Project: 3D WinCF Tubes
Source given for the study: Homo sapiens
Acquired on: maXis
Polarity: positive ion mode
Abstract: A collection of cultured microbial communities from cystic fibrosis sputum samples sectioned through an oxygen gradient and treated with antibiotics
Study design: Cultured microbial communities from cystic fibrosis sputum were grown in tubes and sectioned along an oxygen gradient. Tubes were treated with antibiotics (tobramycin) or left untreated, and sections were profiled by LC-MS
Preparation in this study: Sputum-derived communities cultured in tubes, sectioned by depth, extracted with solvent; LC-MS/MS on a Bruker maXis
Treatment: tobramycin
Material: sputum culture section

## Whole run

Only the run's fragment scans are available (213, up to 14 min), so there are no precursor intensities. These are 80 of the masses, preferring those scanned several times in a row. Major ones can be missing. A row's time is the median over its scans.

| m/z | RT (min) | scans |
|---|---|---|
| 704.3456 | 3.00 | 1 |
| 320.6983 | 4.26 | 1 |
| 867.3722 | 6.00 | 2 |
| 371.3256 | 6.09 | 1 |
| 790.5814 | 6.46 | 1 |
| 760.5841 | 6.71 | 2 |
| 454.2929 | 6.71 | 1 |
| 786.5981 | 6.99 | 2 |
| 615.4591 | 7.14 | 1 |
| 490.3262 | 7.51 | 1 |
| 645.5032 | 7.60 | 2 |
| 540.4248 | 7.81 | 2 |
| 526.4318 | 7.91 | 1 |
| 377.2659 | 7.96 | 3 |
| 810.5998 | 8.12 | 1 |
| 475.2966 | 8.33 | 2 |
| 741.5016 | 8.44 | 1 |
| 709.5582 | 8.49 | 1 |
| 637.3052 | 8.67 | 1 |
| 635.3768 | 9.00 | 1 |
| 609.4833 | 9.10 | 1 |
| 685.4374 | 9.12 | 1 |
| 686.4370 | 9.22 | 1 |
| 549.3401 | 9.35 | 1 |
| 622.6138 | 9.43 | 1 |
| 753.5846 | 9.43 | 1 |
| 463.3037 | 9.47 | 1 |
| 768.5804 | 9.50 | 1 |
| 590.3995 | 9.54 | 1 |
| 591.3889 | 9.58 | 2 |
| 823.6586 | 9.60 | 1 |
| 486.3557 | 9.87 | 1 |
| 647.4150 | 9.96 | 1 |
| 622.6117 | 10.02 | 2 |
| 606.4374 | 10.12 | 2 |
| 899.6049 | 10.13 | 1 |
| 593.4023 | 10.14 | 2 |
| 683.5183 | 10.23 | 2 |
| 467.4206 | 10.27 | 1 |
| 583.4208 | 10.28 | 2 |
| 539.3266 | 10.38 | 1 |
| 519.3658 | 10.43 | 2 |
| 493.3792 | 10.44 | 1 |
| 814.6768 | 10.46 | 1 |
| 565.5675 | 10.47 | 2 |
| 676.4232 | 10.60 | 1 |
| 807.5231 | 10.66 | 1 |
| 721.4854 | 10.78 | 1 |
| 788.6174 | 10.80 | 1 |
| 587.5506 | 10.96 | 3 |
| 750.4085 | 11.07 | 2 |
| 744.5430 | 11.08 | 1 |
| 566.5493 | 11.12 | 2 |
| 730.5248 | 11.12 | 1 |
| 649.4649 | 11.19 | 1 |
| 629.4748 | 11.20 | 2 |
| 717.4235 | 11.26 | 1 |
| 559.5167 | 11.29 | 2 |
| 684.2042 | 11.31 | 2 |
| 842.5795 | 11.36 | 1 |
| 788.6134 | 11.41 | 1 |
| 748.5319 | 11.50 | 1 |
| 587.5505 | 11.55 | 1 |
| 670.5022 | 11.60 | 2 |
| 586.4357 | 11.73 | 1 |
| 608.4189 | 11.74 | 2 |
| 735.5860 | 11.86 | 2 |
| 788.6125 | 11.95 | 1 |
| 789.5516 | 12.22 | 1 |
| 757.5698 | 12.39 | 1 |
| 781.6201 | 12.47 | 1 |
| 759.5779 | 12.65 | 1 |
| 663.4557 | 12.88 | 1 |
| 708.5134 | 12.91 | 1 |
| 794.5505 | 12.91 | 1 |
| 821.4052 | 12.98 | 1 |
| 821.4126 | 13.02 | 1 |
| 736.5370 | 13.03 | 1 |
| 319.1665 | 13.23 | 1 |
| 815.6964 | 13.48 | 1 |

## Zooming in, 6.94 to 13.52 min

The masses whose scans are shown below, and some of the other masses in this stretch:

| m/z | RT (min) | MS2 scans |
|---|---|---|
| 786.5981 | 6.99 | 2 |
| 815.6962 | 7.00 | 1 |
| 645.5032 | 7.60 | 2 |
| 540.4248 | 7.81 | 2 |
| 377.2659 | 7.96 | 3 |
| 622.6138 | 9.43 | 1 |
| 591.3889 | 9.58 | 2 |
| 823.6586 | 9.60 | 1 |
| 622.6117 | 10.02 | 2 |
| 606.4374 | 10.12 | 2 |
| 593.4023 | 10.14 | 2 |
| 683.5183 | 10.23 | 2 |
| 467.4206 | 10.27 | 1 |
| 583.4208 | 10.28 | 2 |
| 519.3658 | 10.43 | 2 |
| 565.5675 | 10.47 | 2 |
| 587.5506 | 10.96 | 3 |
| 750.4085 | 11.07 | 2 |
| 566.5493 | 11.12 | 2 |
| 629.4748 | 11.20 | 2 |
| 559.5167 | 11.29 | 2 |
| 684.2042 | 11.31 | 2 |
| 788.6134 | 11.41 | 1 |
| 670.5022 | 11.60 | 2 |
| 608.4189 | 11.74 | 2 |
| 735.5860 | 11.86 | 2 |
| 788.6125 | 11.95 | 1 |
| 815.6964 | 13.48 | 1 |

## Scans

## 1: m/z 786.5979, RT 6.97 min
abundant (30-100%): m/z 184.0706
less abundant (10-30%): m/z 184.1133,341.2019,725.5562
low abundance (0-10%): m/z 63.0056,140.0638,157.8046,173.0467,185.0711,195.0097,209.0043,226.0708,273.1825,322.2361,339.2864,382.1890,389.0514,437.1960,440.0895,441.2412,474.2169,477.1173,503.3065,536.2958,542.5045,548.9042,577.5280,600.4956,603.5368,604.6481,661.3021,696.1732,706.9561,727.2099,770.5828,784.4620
Fragment formulas: 603.5368 C39H71O4+, 339.2864 C21H39O3+, 322.2361 C19H32NO3+, 273.1825 C18H25O2+, 226.0708 C10H12NO5+. phosphatidylcholine; PC 36:2; C44H84NO8P; [M+H]+.

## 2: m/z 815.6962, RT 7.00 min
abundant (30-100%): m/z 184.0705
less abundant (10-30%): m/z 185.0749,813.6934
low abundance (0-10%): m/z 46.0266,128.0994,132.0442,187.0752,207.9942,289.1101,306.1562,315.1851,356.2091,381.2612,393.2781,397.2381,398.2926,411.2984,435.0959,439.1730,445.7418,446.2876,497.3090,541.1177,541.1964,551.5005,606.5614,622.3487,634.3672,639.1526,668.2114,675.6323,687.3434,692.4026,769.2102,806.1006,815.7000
Peaks explained: 675.6323 C43H83N2O3+, 606.5614 C35H77NO4P+, 187.0752 C12H11O2+, 132.0442 C8H6NO+. Fragments are those of a sphingomyelin. Mass fits SM 42:1;O2, C47H95N2O6P, as [M+H]+.

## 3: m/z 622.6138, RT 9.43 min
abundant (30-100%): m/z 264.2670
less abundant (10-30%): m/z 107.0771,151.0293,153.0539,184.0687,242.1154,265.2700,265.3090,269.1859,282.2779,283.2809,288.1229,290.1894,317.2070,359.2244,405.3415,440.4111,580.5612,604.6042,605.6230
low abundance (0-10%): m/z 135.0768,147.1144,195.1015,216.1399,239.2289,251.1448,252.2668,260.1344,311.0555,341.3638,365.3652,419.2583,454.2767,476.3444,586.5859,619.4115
Fragment formulas: 604.6042 C40H78NO2+, 282.2779 C18H36NO+, 264.2670 C18H34N+. Level 3: Cer 18:1;O2/22:0 | C40H79NO3 | [M+H]+.

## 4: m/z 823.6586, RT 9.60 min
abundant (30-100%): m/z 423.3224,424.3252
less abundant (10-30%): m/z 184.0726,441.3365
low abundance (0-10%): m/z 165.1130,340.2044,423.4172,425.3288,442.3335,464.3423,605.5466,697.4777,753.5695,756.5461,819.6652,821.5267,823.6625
Fragment formulas: 441.3365 C29H45O3+, 165.1130 C7H17O4+. Composition C54H88NaO4+; not identified further. Class: Steroids and steroid derivatives.

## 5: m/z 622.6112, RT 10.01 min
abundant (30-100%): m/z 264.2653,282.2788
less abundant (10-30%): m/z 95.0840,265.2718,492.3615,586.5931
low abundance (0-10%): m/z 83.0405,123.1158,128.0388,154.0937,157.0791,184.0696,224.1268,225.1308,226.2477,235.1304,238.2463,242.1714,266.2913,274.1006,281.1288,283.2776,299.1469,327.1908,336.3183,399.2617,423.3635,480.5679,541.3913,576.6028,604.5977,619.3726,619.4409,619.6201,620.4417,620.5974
Fragment formulas: 604.5977 C40H78NO2+, 586.5931 C40H76NO+, 576.6028 C39H78NO+, 282.2788 C18H36NO+, 123.1158 C9H15+, 95.0840 C7H11+. ceramide; Cer 18:1;O2/22:0; C40H79NO3; [M+H]+.

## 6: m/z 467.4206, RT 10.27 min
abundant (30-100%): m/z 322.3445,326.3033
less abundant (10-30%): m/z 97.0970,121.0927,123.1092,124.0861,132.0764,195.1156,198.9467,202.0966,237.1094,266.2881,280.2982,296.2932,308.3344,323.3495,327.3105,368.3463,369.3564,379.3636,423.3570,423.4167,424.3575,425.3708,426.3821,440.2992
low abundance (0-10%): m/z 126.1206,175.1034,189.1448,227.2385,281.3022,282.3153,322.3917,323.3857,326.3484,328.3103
Assigned product ions: 326.3033 C20H40NO2+, 322.3445 C22H44N+, 280.2982 C19H38N+. C28H55N2O3+ fits the precursor's mass; [M+H]+ of C28H54N2O3. Structure not assigned.

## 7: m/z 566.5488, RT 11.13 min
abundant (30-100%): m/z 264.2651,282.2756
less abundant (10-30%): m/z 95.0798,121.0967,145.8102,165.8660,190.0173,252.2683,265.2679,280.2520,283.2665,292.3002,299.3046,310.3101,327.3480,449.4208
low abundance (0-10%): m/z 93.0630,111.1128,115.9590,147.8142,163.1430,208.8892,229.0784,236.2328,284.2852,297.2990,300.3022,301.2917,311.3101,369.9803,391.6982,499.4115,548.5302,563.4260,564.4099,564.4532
Assigned product ions: 310.3101 C20H40NO+, 252.2683 C17H34N+. Fragments are those of a ceramide. Mass fits Cer 18:1;O2/18:0, C36H71NO3, as [M+H]+.

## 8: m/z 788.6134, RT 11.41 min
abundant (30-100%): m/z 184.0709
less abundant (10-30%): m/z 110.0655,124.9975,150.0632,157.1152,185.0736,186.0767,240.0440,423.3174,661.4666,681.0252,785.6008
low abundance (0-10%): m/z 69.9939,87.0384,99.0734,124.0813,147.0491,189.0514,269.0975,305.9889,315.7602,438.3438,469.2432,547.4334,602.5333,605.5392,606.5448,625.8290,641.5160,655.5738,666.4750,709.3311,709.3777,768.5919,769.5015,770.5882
Level 3: PC 36:1 | C44H86NO8P | [M+H]+.

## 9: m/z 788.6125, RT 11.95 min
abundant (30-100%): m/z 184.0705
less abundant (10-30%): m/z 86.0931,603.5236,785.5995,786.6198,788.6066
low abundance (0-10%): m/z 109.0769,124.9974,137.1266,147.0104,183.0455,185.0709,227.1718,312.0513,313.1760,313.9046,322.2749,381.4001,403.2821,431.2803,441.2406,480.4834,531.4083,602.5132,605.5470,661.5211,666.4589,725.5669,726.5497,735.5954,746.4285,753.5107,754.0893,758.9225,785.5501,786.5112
Assigned ions: 605.5470 C39H73O4+, 403.2821 C25H39O4+. phosphatidylcholine; PC 36:1; C44H86NO8P; [M+H]+. Only the total of carbons and double bonds is known.

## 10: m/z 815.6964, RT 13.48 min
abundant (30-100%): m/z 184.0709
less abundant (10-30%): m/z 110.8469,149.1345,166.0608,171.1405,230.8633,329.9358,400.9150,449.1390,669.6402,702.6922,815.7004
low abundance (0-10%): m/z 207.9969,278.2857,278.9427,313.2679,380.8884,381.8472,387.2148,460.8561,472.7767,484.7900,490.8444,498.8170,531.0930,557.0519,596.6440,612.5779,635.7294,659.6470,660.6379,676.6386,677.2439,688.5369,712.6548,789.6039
Assigned ions: 712.6548 C47H86NO3+, 702.6922 C43H93NO3P+, 676.6386 C40H87NO4P+, 660.6379 C40H87NO3P+, 278.2857 C19H36N+, 166.0608 C5H13NO3P+. SM 42:1;O2, C47H95N2O6P, [M+H]+; sphingomyelin by its class-specific fragments.

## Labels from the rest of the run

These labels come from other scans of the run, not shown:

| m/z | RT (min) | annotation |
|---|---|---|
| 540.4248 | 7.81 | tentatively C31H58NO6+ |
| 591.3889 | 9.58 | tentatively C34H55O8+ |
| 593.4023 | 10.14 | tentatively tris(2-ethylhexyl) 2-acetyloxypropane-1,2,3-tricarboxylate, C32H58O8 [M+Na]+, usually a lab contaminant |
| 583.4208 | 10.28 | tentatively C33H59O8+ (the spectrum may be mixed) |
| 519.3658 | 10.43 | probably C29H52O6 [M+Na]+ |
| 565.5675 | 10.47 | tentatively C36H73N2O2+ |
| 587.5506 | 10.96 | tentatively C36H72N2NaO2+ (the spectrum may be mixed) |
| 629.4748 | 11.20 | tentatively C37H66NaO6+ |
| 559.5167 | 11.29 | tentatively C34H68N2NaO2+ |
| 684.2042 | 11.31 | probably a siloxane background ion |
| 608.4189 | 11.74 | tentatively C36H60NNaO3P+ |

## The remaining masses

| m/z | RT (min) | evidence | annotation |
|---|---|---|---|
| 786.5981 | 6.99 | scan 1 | PC 36:2, C44H84NO8P [M+H]+ |
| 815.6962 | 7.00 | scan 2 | SM 42:1;O2, C47H95N2O6P [M+H]+ |
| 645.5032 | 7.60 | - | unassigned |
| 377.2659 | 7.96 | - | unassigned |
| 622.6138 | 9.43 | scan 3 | Cer 18:1;O2/22:0, C40H79NO3 [M+H]+ |
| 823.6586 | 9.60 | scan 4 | C54H88NaO4+ |
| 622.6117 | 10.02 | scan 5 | Cer 18:1;O2/22:0, C40H79NO3 [M+H]+ |
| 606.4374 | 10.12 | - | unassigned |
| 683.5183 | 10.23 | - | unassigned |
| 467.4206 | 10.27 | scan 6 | probably C28H54N2O3 [M+H]+ |
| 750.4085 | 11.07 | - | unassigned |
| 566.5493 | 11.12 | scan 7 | Cer 18:1;O2/18:0, C36H71NO3 [M+H]+ |
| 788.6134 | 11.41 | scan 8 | PC 36:1, C44H86NO8P [M+H]+ |
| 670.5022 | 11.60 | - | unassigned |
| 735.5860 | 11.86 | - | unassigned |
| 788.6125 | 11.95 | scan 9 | PC 36:1, C44H86NO8P [M+H]+ |
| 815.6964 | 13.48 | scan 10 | SM 42:1;O2, C47H95N2O6P [M+H]+ |